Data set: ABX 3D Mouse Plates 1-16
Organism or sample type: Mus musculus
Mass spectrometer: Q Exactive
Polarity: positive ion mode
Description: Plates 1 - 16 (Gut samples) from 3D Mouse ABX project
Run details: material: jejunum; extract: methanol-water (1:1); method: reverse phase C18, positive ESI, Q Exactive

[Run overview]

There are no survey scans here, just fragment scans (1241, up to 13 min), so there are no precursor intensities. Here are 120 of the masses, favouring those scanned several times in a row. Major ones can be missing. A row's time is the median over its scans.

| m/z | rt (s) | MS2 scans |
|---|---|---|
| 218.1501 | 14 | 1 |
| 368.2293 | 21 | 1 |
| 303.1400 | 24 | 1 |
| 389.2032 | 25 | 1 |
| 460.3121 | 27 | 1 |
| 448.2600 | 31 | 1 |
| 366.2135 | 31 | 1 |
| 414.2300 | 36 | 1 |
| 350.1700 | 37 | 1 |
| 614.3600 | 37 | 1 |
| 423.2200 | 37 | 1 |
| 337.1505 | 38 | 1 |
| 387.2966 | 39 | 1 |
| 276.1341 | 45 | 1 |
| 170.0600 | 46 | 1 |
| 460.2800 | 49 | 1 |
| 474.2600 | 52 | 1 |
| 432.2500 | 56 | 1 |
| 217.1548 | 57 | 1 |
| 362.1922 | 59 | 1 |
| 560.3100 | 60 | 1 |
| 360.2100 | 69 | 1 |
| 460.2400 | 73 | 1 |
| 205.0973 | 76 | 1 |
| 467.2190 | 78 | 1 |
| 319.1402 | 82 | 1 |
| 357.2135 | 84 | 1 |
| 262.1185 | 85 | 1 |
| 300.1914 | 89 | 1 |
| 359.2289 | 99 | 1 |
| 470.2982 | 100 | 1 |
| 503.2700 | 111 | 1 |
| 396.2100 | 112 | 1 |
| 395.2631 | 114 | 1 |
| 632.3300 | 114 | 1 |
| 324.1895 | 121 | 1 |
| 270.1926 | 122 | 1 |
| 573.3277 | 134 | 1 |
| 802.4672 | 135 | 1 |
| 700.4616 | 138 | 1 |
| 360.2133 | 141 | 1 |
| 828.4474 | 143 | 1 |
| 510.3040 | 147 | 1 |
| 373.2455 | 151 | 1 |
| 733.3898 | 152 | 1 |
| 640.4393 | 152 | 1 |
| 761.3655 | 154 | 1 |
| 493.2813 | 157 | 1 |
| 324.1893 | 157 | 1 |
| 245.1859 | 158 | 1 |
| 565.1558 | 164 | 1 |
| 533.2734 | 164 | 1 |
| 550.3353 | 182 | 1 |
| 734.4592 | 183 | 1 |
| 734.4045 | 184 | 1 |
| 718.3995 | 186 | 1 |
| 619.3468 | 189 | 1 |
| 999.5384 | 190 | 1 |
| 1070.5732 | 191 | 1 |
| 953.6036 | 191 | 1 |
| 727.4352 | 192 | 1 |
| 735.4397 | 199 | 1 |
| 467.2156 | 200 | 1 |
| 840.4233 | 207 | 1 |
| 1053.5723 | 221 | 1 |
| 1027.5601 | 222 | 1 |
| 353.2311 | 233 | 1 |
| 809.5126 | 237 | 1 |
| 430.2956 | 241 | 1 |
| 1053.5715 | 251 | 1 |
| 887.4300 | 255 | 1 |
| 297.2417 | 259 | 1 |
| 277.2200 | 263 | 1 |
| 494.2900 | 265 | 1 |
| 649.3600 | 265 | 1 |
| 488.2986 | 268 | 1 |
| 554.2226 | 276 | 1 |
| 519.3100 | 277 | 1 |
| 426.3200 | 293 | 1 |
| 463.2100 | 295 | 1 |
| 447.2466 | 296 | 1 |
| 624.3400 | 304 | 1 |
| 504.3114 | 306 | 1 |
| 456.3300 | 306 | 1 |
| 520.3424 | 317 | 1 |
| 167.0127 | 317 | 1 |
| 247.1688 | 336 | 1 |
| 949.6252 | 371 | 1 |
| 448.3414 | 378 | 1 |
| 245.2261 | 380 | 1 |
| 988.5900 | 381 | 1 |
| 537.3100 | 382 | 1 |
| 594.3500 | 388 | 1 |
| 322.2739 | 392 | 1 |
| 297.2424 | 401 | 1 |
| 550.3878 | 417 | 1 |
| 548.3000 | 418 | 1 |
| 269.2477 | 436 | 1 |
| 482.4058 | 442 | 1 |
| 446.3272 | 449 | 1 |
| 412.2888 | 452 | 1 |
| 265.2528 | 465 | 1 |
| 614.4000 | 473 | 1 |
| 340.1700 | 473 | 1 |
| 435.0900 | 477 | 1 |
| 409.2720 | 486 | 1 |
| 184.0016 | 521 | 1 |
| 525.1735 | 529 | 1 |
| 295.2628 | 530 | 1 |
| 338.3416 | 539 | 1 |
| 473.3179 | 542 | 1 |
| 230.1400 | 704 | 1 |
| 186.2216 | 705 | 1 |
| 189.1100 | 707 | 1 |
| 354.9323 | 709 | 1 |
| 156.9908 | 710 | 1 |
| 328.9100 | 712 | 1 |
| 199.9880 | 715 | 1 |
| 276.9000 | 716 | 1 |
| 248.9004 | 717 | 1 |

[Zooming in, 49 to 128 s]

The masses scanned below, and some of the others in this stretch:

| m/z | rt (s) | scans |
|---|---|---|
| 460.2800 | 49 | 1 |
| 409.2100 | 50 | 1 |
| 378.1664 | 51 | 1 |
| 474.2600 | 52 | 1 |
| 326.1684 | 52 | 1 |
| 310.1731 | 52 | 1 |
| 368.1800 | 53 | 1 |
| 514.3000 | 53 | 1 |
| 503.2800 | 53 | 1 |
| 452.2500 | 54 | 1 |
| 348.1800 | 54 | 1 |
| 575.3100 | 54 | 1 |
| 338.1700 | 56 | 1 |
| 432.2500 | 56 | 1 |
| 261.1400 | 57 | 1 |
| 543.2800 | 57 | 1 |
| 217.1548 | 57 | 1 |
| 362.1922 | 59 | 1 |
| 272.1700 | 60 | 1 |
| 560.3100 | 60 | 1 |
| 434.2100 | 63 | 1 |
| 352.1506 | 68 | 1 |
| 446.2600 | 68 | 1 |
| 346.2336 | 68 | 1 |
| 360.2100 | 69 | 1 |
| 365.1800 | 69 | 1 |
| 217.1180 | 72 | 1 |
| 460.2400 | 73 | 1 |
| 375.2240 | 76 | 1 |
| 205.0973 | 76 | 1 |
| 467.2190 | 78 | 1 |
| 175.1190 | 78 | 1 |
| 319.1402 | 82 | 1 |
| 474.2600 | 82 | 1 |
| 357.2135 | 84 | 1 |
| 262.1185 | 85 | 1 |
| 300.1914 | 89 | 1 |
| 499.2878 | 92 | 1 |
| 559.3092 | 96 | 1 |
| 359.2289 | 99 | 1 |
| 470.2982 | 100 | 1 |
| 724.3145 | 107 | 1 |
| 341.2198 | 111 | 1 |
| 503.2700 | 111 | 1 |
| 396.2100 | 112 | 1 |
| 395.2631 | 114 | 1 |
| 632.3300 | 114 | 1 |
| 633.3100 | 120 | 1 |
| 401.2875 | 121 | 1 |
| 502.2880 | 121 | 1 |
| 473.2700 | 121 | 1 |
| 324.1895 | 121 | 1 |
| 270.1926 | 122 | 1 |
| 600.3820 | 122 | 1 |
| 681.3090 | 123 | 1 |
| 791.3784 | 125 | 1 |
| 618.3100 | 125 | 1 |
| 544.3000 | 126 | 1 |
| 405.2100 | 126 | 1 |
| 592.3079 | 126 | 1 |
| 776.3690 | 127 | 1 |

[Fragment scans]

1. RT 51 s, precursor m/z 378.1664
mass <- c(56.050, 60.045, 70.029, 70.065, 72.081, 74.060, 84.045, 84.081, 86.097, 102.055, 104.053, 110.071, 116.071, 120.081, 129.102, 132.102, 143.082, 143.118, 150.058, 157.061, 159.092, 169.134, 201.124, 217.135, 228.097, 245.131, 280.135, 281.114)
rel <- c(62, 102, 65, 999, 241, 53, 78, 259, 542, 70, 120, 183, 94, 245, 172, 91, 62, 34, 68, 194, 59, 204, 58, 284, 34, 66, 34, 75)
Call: [M+H]+ of C18H23N3O6; a weak lead is Pro-Phe-Asp, O=C(O)CC(NC(=O)C(Cc1ccccc1)NC(=O)C1CCCN1)C(=O)O or something close to it. (p = 0.67).
Fragment ions: 281.114 C13H17N2O5+ (loss of C5H7NO) | 217.135 C13H17N2O+ (loss of C5H7NO5) | 201.124 C9H17N2O3+ (loss of C9H7NO3) | 169.134 C9H17N2O+ | 159.092 C10H11N2+ | 157.061 C6H9N2O3+ | 143.082 C6H11N2O2+ | 132.102 C6H14NO2+ | 120.081 C8H10N+ | 116.071 C5H10NO2+ | 110.071 C5H8N3+ | 102.055 C4H8NO2+ | 86.097 C5H12N+ | 84.081 C5H10N+ | 84.045 C4H6NO+ | 74.060 C3H8NO+ | 72.081 C4H10N+ | 70.065 C4H8N+ | 70.029 C3H4NO+ | 60.045 C2H6NO+ | 56.050 C3H6N+

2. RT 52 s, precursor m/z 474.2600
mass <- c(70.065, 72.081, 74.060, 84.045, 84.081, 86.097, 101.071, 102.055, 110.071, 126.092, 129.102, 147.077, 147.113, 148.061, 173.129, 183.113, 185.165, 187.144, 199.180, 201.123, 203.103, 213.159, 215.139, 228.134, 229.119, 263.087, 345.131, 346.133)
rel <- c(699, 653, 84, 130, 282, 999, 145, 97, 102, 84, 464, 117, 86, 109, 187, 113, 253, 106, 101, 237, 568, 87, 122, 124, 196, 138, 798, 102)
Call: Fragments with one fitting formula: 173.129 C8H17N2O2+, 147.077 C5H11N2O3+, 126.092 C7H12NO+, 110.071 C5H8N3+, 102.055 C4H8NO2+, 101.071 C4H9N2O+, 86.097 C5H12N+, 84.081 C5H10N+, 84.045 C4H6NO+, 74.060 C3H8NO+, 72.081 C4H10N+, 70.065 C4H8N+. Possible markers: 86.097 (leucine or isoleucine immonium), 84.081 (lysine or pipecolate immonium), 70.065 (proline immonium). Tentative formulas, best first: C25H36N3O6+, score 0.26. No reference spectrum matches.

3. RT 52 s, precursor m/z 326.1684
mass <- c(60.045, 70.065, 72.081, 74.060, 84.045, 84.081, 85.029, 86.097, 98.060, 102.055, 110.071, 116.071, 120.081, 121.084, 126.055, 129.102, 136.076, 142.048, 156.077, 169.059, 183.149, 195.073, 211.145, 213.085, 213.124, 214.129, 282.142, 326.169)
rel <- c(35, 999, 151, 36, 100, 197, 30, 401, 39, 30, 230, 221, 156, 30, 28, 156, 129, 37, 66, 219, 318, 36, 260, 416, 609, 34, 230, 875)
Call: Ion C13H25N3NaO5+, likely [M+Na]+ of C13H25N3O5; structure open. (p = 0.72). Likely class: Polypeptides.
Fragment ions: 326.169 C13H25N3NaO5+ precursor | 282.142 C11H21N3NaO4+ (loss of C2H4O) | 213.124 C10H17N2O3+ (loss of C3H8NNaO2) | 213.085 C7H14N2NaO4+ (loss of C6H11NO) | 211.145 C11H19N2O2+ (loss of C2H6NNaO3) | 183.149 C10H19N2O+ (loss of C3H6NNaO4) | 169.059 C5H10N2NaO3+ (loss of C8H15NO2) | 156.077 C6H10N3O2+ (loss of C7H15NaO3) | 136.076 C8H10NO+ | 120.081 C8H10N+ | 116.071 C5H10NO2+ | 110.071 C5H8N3+ | 86.097 C5H12N+ | 84.081 C5H10N+ | 84.045 C4H6NO+ | 72.081 C4H10N+ | 70.065 C4H8N+

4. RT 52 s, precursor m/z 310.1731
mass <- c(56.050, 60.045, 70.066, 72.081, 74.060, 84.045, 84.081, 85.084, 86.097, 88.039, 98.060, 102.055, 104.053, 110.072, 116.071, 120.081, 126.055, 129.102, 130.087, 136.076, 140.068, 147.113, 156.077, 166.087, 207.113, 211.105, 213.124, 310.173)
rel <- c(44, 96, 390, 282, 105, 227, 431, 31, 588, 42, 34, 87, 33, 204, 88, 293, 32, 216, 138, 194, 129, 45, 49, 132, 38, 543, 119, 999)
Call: Ion C13H25N3NaO4+, likely [M+Na]+ of C13H25N3O4; structure open. (p = 0.90).
Fragment ions: 310.173 C13H25N3NaO4+ precursor | 213.124 C10H17N2O3+ (loss of C3H8NNaO) | 211.105 C8H16N2NaO3+ (loss of C5H9NO) | 207.113 C11H15N2O2+ | 166.087 C9H12NO2+ | 156.077 C6H10N3O2+ (loss of C7H15NaO2) | 147.113 C6H15N2O2+ (loss of C7H10NNaO2) | 140.068 C5H11NNaO2+ (loss of C8H14N2O2) | 136.076 C8H10NO+ | 130.087 C6H12NO2+ (loss of C7H13N2NaO2) | 126.055 C6H8NO2+ (loss of C7H17N2NaO2) | 120.081 C8H10N+ | 116.071 C5H10NO2+ (loss of C8H15N2NaO2) | 110.072 C5H8N3+ | 102.055 C4H8NO2+ | 98.060 C5H8NO+ | 88.039 C3H6NO2+ | 86.097 C5H12N+ | 84.081 C5H10N+ | 84.045 C4H6NO+ | 74.060 C3H8NO+ | 72.081 C4H10N+ | 70.066 C4H8N+ | 60.045 C2H6NO+ | 56.050 C3H6N+
Ranked candidates for C13H25N3O4 [M+Na]+: Gly-Ile-Val, CCC(C)C(NC(=O)CN)C(=O)NC(C(=O)O)C(C)C: 0.13 | Gly-Leu-Val, CC(C)CC(NC(=O)CN)C(=O)NC(C(=O)O)C(C)C: 0.04 | Ile-Gly-Val, CCC(C)C(N)C(=O)NCC(=O)NC(C(=O)O)C(C)C: 0.03 | other: 0.80

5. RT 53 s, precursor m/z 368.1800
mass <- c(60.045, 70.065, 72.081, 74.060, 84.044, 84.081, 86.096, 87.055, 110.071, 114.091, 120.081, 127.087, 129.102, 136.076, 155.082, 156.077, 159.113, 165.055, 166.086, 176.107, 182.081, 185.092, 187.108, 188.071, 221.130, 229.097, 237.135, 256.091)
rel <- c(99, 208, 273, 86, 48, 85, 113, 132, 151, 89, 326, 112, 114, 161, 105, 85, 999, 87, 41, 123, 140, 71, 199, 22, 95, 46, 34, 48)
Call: Ion C15H27N3NaO6+, likely [M+Na]+ of C15H27N3O6; structure open. Another ion of the same compound would help confirm this. (p = 0.87).
Fragment ions: 256.091 C8H15N3NaO5+ (loss of C7H12O) | 229.097 C13H13N2O2+ | 221.130 C12H17N2O2+ | 187.108 C8H15N2O3+ (loss of C7H12NNaO3) | 185.092 C8H13N2O3+ (loss of C7H14NNaO3) | 182.081 C9H12NO3+ (loss of C6H15N2NaO3) | 176.107 C11H14NO+ | 166.086 C9H12NO2+ | 165.055 C9H9O3+ | 159.113 C7H15N2O2+ | 156.077 C6H10N3O2+ | 155.082 C7H11N2O2+ | 136.076 C8H10NO+ | 127.087 C6H11N2O+ | 120.081 C8H10N+ | 114.091 C6H12NO+ | 110.071 C5H8N3+ | 87.055 C3H7N2O+ | 86.096 C5H12N+ | 84.081 C5H10N+ | 84.044 C4H6NO+ | 74.060 C3H8NO+ | 72.081 C4H10N+ | 70.065 C4H8N+ | 60.045 C2H6NO+

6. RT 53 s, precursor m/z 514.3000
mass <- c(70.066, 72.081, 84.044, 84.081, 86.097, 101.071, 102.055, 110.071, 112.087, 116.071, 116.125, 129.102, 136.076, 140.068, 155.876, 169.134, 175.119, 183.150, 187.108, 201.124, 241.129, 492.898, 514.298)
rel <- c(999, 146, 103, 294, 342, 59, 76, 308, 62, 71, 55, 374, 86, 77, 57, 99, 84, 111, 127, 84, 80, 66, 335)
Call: Fragments with one fitting formula: 169.134 C9H17N2O+, 136.076 C8H10NO+, 116.071 C5H10NO2+, 112.087 C5H10N3+, 110.071 C5H8N3+, 102.055 C4H8NO2+, 101.071 C4H9N2O+, 86.097 C5H12N+, 84.081 C5H10N+, 84.044 C4H6NO+, 72.081 C4H10N+, 70.066 C4H8N+. Possible markers: 110.071 (histidine immonium), 86.097 (leucine or isoleucine immonium), 84.081 (lysine or pipecolate immonium). Formula: undetermined. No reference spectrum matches.

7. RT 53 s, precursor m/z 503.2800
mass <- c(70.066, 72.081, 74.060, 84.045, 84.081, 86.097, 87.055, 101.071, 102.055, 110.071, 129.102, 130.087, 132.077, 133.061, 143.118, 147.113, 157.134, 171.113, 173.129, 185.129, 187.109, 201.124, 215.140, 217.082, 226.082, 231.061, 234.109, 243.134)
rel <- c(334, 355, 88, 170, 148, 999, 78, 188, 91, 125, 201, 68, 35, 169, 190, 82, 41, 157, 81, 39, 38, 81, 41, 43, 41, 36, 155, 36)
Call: Best ion formula, uncertain: C21H39N6O8+. Another ion of the same compound would help confirm this. (p = 0.87).
Fragment ions: 234.109 C8H16N3O5+ | 226.082 C9H12N3O4+ | 217.082 C8H13N2O5+ | 215.140 C10H19N2O3+ | 201.124 C9H17N2O3+ | 173.129 C8H17N2O2+ | 171.113 C8H15N2O2+ | 157.134 C8H17N2O+ | 147.113 C6H15N2O2+ | 143.118 C7H15N2O+ | 133.061 C4H9N2O3+ | 130.087 C6H12NO2+ | 110.071 C5H8N3+ | 102.055 C4H8NO2+ | 101.071 C4H9N2O+ | 87.055 C3H7N2O+ | 86.097 C5H12N+ | 84.081 C5H10N+ | 84.045 C4H6NO+ | 74.060 C3H8NO+ | 72.081 C4H10N+ | 70.066 C4H8N+

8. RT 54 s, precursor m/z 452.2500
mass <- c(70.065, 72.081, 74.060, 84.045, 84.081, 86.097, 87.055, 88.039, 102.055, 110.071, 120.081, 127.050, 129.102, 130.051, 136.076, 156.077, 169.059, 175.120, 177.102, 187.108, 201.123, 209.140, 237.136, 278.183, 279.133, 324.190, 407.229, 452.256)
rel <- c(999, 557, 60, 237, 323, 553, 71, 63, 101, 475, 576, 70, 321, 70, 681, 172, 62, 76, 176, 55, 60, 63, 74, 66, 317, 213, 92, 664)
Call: Fragments with one fitting formula: 156.077 C6H10N3O2+, 136.076 C8H10NO+, 130.051 C5H8NO3+, 127.050 C5H7N2O2+, 120.081 C8H10N+, 110.071 C5H8N3+, 102.055 C4H8NO2+, 88.039 C3H6NO2+, 87.055 C3H7N2O+, 86.097 C5H12N+, 84.081 C5H10N+, 84.045 C4H6NO+, 74.060 C3H8NO+, 72.081 C4H10N+, 70.065 C4H8N+. Possible markers: 136.076 (tyrosine immonium), 120.081 (phenylalanine immonium), 110.071 (histidine immonium). Tentative formulas, best first: C21H34N5O6+, score 0.15. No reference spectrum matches.

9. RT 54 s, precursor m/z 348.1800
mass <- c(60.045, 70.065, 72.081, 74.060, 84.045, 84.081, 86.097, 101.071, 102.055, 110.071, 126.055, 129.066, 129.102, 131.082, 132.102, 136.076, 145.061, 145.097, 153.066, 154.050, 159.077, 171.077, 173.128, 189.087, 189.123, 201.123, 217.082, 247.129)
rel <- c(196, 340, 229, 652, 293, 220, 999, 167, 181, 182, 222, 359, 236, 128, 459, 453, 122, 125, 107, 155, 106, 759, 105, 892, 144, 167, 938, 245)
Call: Fragments with one fitting formula: 171.077 C7H11N2O3+, 159.077 C6H11N2O3+, 154.050 C7H8NO3+, 145.097 C6H13N2O2+, 145.061 C5H9N2O3+, 136.076 C8H10NO+, 132.102 C6H14NO2+, 131.082 C5H11N2O2+, 129.066 C5H9N2O2+, 126.055 C6H8NO2+, 110.071 C5H8N3+, 102.055 C4H8NO2+, 101.071 C4H9N2O+, 86.097 C5H12N+, 84.081 C5H10N+, 84.045 C4H6NO+, 74.060 C3H8NO+, 72.081 C4H10N+, 70.065 C4H8N+, 60.045 C2H6NO+. Possible markers: 136.076 (tyrosine immonium), 110.071 (histidine immonium), 86.097 (leucine or isoleucine immonium). Formula: undetermined. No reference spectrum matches.

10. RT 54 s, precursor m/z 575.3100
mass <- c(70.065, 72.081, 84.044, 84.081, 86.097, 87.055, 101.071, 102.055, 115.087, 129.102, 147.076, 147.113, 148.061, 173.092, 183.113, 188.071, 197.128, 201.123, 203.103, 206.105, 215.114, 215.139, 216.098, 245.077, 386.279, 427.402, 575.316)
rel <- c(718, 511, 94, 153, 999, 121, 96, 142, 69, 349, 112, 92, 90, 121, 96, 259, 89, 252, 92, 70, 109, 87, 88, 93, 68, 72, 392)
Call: Fragments with one fitting formula: 173.092 C7H13N2O3+, 147.076 C5H11N2O3+, 115.087 C5H11N2O+, 102.055 C4H8NO2+, 101.071 C4H9N2O+, 87.055 C3H7N2O+, 86.097 C5H12N+, 84.081 C5H10N+, 84.044 C4H6NO+, 72.081 C4H10N+, 70.065 C4H8N+. Possible markers: 86.097 (leucine or isoleucine immonium), 84.081 (lysine or pipecolate immonium), 70.065 (proline immonium). Formula: undetermined. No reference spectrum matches.

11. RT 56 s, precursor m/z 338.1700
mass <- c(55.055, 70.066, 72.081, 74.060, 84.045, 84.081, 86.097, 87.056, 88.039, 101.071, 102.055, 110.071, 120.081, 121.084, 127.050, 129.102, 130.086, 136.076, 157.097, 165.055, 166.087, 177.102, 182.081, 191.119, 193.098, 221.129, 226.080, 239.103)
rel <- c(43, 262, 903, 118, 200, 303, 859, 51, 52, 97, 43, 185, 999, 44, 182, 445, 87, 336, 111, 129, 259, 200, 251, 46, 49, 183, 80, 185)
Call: [M+H]+ of C16H23N3O5; a weak lead is Val-Gly-Tyr, CC(C)C(N)C(=O)NCC(=O)NC(Cc1ccc(O)cc1)C(=O)O or something close to it. (p = 0.52).
Fragment ions: 239.103 C11H15N2O4+ (loss of C5H9NO) | 221.129 C12H17N2O2+ (loss of C4H7NO3) | 193.098 C10H13N2O2+ (loss of C6H11NO3) | 191.119 C11H15N2O+ (loss of C5H9NO4) | 182.081 C9H12NO3+ (loss of C7H12N2O2) | 177.102 C10H13N2O+ (loss of C6H11NO4) | 166.087 C9H12NO2+ (loss of C7H12N2O3) | 165.055 C9H9O3+ (loss of C7H15N3O2) | 157.097 C7H13N2O2+ (loss of C9H11NO3) | 136.076 C8H10NO+ | 130.086 C6H12NO2+ | 127.050 C5H7N2O2+ | 120.081 C8H10N+ | 110.071 C5H8N3+ | 102.055 C4H8NO2+ | 101.071 C4H9N2O+ | 88.039 C3H6NO2+ | 87.056 C3H7N2O+ | 86.097 C5H12N+ | 84.081 C5H10N+ | 84.045 C4H6NO+ | 74.060 C3H8NO+ | 72.081 C4H10N+ | 70.066 C4H8N+ | 55.055 C4H7+
Ranked candidates for C16H23N3O5 [M+H]+: Val-Gly-Tyr, CC(C)C(N)C(=O)NCC(=O)NC(Cc1ccc(O)cc1)C(=O)O: 0.34 | Gly-Val-Tyr, CC(C)C(NC(=O)CN)C(=O)NC(Cc1ccc(O)cc1)C(=O)O: 0.08 | other: 0.58

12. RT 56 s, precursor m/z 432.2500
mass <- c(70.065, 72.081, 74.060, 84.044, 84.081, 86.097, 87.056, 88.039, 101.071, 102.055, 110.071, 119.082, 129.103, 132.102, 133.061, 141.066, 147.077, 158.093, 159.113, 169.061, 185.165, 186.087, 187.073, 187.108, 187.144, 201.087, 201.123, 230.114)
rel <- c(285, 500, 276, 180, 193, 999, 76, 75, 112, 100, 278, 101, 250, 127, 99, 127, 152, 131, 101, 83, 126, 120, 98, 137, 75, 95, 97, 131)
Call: Fragments with one fitting formula: 169.061 C7H9N2O3+, 158.093 C6H12N3O2+, 147.077 C5H11N2O3+, 141.066 C6H9N2O2+, 132.102 C6H14NO2+, 110.071 C5H8N3+, 102.055 C4H8NO2+, 101.071 C4H9N2O+, 88.039 C3H6NO2+, 87.056 C3H7N2O+, 86.097 C5H12N+, 84.081 C5H10N+, 84.044 C4H6NO+, 74.060 C3H8NO+, 72.081 C4H10N+, 70.065 C4H8N+. Possible markers: 110.071 (histidine immonium), 86.097 (leucine or isoleucine immonium), 84.081 (lysine or pipecolate immonium). Tentative formulas, best first: C23H34N3O5+, score 0.16. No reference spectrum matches.

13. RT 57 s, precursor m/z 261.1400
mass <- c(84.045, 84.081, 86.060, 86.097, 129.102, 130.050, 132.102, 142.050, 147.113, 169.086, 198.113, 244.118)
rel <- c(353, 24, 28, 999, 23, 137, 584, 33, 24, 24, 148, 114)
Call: Fragments with one fitting formula: 132.102 C6H14NO2+, 86.097 C5H12N+, 84.045 C4H6NO+. Possible markers: 86.097 (leucine or isoleucine immonium), 84.045 (glutamate or glutamine fragment). Formula: undetermined. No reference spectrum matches.

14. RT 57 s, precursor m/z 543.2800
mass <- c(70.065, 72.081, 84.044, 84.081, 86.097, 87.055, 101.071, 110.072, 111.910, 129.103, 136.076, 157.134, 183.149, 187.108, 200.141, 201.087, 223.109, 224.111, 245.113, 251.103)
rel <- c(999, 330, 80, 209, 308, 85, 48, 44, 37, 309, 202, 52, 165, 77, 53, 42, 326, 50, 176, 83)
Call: Fragments with one fitting formula: 157.134 C8H17N2O+, 136.076 C8H10NO+, 87.055 C3H7N2O+, 86.097 C5H12N+, 84.081 C5H10N+, 84.044 C4H6NO+, 72.081 C4H10N+, 70.065 C4H8N+. Possible markers: 136.076 (tyrosine immonium), 86.097 (leucine or isoleucine immonium), 84.081 (lysine or pipecolate immonium). Formula: undetermined. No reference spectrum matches.

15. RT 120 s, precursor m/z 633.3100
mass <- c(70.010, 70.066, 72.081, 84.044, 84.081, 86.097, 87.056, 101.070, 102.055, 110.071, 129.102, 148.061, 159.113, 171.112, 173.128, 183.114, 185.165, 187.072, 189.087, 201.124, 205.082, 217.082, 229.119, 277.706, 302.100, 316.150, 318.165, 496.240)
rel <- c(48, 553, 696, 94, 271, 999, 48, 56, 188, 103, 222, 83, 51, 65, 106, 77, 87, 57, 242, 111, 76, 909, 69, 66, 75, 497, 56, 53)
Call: Best ion formula, uncertain: C26H45N6O12+. (p = 0.67).
Fragment ions: 316.150 C13H22N3O6+ | 217.082 C8H13N2O5+ | 205.082 C7H13N2O5+ | 201.124 C9H17N2O3+ | 189.087 C7H13N2O4+ | 185.165 C10H21N2O+ | 183.114 C9H15N2O2+ | 173.128 C8H17N2O2+ | 171.112 C8H15N2O2+ | 159.113 C7H15N2O2+ | 148.061 C5H10NO4+ | 110.071 C5H8N3+ | 102.055 C4H8NO2+ | 101.070 C4H9N2O+ | 87.056 C3H7N2O+ | 86.097 C5H12N+ | 84.081 C5H10N+ | 84.044 C4H6NO+ | 72.081 C4H10N+ | 70.066 C4H8N+

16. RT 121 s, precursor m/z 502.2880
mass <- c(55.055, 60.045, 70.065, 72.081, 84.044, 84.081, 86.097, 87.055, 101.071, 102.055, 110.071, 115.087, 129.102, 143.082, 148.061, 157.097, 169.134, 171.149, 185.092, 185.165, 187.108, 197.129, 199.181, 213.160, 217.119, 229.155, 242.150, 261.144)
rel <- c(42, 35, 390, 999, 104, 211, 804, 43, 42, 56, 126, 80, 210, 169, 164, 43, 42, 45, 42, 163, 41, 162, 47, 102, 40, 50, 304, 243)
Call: Best ion formula, uncertain: C22H40N5O8+. (p = 0.66).
Fragment ions: 261.144 C11H21N2O5+ | 242.150 C11H20N3O3+ | 229.155 C11H21N2O3+ | 217.119 C9H17N2O4+ | 213.160 C11H21N2O2+ | 199.181 C11H23N2O+ | 197.129 C10H17N2O2+ | 187.108 C8H15N2O3+ | 185.165 C10H21N2O+ | 185.092 C8H13N2O3+ | 171.149 C9H19N2O+ | 169.134 C9H17N2O+ | 157.097 C7H13N2O2+ | 148.061 C5H10NO4+ | 143.082 C6H11N2O2+ | 115.087 C5H11N2O+ | 110.071 C5H8N3+ | 102.055 C4H8NO2+ | 101.071 C4H9N2O+ | 87.055 C3H7N2O+ | 86.097 C5H12N+ | 84.081 C5H10N+ | 84.044 C4H6NO+ | 72.081 C4H10N+ | 70.065 C4H8N+ | 55.055 C4H7+

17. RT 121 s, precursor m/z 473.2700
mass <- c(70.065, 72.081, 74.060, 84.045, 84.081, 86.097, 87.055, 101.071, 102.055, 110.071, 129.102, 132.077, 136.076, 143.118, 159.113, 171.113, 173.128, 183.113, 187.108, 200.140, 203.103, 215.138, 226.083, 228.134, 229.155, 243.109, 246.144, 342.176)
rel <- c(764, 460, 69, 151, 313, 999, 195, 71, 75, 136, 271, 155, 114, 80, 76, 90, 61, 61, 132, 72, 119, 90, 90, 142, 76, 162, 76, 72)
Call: Ion C20H37N6O7+, likely [M+H]+ of C20H36N6O7; structure open. A better scan would help confirm this. (p = 0.78).
Fragment ions: 342.176 C14H24N5O5+ (loss of C6H13NO2) | 246.144 C10H20N3O4+ | 243.109 C9H15N4O4+ | 229.155 C11H21N2O3+ | 228.134 C10H18N3O3+ | 226.083 C9H12N3O4+ | 200.140 C9H18N3O2+ | 187.108 C8H15N2O3+ | 183.113 C9H15N2O2+ | 173.128 C8H17N2O2+ | 171.113 C8H15N2O2+ | 159.113 C7H15N2O2+ | 143.118 C7H15N2O+ | 136.076 C8H10NO+ | 132.077 C4H10N3O2+ | 110.071 C5H8N3+ | 102.055 C4H8NO2+ | 101.071 C4H9N2O+ | 87.055 C3H7N2O+ | 86.097 C5H12N+ | 84.081 C5H10N+ | 84.045 C4H6NO+ | 74.060 C3H8NO+ | 72.081 C4H10N+ | 70.065 C4H8N+

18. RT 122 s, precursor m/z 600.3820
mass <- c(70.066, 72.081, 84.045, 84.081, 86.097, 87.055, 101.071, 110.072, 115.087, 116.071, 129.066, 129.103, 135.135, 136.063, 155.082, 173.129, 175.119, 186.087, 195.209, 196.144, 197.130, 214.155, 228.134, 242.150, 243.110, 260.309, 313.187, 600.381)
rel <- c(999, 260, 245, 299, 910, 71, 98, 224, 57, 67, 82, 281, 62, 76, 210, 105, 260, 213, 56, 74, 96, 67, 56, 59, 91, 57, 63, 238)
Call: Ion C26H50N9O7+, likely [M+H]+ of C26H49N9O7; structure open. (p = 0.88).
Fragment ions: 600.381 C26H50N9O7+ precursor | 313.187 C14H25N4O4+ | 242.150 C11H20N3O3+ | 228.134 C10H18N3O3+ | 214.155 C10H20N3O2+ | 196.144 C10H18N3O+ | 186.087 C7H12N3O3+ | 175.119 C6H15N4O2+ | 173.129 C8H17N2O2+ | 155.082 C7H11N2O2+ | 136.063 C5H6N5+ | 129.066 C5H9N2O2+ | 116.071 C5H10NO2+ | 115.087 C5H11N2O+ | 110.072 C5H8N3+ | 101.071 C4H9N2O+ | 87.055 C3H7N2O+ | 86.097 C5H12N+ | 84.081 C5H10N+ | 84.045 C4H6NO+ | 72.081 C4H10N+ | 70.066 C4H8N+

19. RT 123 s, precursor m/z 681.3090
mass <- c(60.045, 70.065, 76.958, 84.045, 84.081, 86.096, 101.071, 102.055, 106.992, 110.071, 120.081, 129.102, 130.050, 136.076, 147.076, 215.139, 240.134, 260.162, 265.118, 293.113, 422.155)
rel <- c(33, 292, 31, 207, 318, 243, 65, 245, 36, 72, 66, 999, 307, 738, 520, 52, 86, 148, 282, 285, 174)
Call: [M+H]+ of C30H44N6O12; a weak lead is CCC(C)C(NC(=O)C(Cc1ccc(O)cc1)NC(=O)C(CCC(=O)O)NC(=O)C(N)CCC(=O)O)C(=O)NC(CCC(N)=O)C(=O)O or something close to it. (p = 0.52).
Fragment ions: 422.155 C19H24N3O8+ | 265.118 C13H17N2O4+ | 240.134 C11H18N3O3+ | 215.139 C10H19N2O3+ | 147.076 C5H11N2O3+ | 136.076 C8H10NO+ | 130.050 C5H8NO3+ | 120.081 C8H10N+ | 110.071 C5H8N3+ | 102.055 C4H8NO2+ | 101.071 C4H9N2O+ | 86.096 C5H12N+ | 84.081 C5H10N+ | 84.045 C4H6NO+ | 70.065 C4H8N+

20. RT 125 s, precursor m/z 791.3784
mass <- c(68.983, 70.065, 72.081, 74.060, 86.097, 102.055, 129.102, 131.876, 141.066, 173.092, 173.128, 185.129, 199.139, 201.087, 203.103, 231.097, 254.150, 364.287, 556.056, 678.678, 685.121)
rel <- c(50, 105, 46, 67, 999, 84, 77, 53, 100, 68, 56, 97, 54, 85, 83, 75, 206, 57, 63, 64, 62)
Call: Fragments with one fitting formula: 173.092 C7H13N2O3+, 102.055 C4H8NO2+, 86.097 C5H12N+, 74.060 C3H8NO+, 70.065 C4H8N+. Possible markers: 86.097 (leucine or isoleucine immonium). Formula: undetermined. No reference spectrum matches.

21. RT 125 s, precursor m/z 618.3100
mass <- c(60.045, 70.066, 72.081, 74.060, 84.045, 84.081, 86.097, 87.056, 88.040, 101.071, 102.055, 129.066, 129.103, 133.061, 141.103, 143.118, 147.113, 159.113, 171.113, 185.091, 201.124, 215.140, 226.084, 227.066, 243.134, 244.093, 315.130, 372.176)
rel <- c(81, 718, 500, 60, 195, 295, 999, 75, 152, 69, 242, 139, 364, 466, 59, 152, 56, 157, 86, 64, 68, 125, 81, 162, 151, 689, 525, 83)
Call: Ion C25H44N7O11+, likely [M+H]+ of C25H43N7O11; structure open. (p = 0.88). Likely class: Carboxylic acids and derivatives.
Fragment ions: 372.176 C16H26N3O7+ | 244.093 C9H14N3O5+ | 227.066 C9H11N2O5+ | 226.084 C10H8N7+ | 215.140 C10H19N2O3+ | 201.124 C9H17N2O3+ | 171.113 C8H15N2O2+ | 159.113 C7H15N2O2+ | 147.113 C6H15N2O2+ | 143.118 C7H15N2O+ | 141.103 C7H13N2O+ | 133.061 C4H9N2O3+ | 129.066 C5H9N2O2+ | 102.055 C4H8NO2+ | 101.071 C4H9N2O+ | 88.040 C3H6NO2+ | 87.056 C3H7N2O+ | 86.097 C5H12N+ | 84.081 C5H10N+ | 84.045 C4H6NO+ | 74.060 C3H8NO+ | 72.081 C4H10N+ | 70.066 C4H8N+ | 60.045 C2H6NO+

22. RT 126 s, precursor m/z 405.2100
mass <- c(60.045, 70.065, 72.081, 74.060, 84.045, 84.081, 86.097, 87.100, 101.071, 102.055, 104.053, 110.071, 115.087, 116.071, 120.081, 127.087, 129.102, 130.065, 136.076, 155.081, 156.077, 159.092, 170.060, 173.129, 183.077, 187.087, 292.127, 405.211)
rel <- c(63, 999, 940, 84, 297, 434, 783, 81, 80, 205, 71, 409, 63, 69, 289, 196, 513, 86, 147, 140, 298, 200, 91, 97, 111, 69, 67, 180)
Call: Ion C18H30N4NaO5+, likely [M+Na]+ of C18H30N4O5; structure open. (p = 0.86). Likely class: Polypeptides. Another ion of the same compound would help confirm this.
Fragment ions: 405.211 C18H30N4NaO5+ precursor | 292.127 C12H19N3NaO4+ (loss of C6H11NO) | 187.087 C11H11N2O+ | 183.077 C8H11N2O3+ | 173.129 C8H17N2O2+ | 170.060 C11H8NO+ | 159.092 C10H11N2+ | 156.077 C6H10N3O2+ | 155.081 C7H11N2O2+ | 136.076 C8H10NO+ | 130.065 C9H8N+ | 127.087 C6H11N2O+ | 120.081 C8H10N+ | 116.071 C5H10NO2+ | 115.087 C5H11N2O+ | 110.071 C5H8N3+ | 102.055 C4H8NO2+ | 101.071 C4H9N2O+ | 86.097 C5H12N+ | 84.081 C5H10N+ | 84.045 C4H6NO+ | 74.060 C3H8NO+ | 72.081 C4H10N+ | 70.065 C4H8N+ | 60.045 C2H6NO+

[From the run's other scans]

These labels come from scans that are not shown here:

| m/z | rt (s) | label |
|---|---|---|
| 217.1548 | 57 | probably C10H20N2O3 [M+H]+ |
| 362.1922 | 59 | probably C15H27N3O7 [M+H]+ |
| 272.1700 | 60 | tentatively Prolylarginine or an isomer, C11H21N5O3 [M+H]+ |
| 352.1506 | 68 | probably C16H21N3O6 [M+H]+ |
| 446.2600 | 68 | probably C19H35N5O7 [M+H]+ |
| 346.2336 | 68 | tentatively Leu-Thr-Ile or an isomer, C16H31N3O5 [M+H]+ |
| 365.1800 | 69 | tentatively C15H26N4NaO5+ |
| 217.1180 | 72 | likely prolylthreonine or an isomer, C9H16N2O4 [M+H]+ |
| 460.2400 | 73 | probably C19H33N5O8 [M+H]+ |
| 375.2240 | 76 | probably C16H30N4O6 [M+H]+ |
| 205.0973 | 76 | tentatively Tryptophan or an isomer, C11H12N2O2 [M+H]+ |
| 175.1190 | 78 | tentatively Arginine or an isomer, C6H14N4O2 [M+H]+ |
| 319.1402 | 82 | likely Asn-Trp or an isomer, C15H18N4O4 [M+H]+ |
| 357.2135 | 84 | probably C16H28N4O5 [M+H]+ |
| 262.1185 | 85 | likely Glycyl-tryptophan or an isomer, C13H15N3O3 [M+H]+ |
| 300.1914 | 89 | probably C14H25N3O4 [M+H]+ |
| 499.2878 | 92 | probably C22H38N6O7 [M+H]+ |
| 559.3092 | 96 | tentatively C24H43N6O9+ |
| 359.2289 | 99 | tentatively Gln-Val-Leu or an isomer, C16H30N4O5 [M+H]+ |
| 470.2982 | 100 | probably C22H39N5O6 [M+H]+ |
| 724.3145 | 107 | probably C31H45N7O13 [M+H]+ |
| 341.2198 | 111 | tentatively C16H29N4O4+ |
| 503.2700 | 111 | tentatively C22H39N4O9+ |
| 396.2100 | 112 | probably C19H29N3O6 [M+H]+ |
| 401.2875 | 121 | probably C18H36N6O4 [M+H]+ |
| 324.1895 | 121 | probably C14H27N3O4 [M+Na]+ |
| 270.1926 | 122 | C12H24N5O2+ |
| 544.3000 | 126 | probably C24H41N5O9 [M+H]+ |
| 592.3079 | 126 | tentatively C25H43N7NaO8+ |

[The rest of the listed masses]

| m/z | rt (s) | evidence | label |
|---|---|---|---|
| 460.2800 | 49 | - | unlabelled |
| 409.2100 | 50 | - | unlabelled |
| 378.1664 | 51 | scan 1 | tentatively Pro-Phe-Asp or an isomer, C18H23N3O6 [M+H]+ |
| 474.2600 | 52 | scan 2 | unlabelled |
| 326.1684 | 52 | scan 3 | probably C13H25N3O5 [M+Na]+ |
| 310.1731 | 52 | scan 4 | probably C13H25N3O4 [M+Na]+ |
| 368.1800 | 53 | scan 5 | probably C15H27N3O6 [M+Na]+ |
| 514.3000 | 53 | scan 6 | unlabelled |
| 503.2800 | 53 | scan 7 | tentatively C21H39N6O8+ |
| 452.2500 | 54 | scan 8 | unlabelled |
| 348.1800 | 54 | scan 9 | unlabelled |
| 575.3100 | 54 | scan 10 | unlabelled |
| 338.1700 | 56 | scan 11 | tentatively Val-Gly-Tyr or an isomer, C16H23N3O5 [M+H]+ |
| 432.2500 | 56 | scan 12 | unlabelled |
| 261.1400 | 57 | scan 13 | unlabelled |
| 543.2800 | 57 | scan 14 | unlabelled |
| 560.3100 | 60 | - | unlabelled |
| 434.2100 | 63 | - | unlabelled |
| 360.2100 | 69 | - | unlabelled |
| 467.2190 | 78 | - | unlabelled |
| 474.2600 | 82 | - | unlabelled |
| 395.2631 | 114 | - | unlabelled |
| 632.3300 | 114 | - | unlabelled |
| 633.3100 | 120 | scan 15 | tentatively C26H45N6O12+ |
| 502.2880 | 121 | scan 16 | tentatively C22H40N5O8+ |
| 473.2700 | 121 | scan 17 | probably C20H36N6O7 [M+H]+ |
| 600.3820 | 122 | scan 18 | probably C26H49N9O7 [M+H]+ |
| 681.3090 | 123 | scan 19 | tentatively CCC(C)C(NC(=O)C(Cc1ccc(O)cc1)NC(=O)C(CCC(=O)O)NC(=O)C(N)CCC(=O)O)C(=O)NC(CCC(N)=O)C(=O)O or an isomer, C30H44N6O12 [M+H]+ |
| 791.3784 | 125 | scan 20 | unlabelled |
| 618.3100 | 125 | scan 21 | probably C25H43N7O11 [M+H]+ |
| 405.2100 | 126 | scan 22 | probably C18H30N4O5 [M+Na]+ |
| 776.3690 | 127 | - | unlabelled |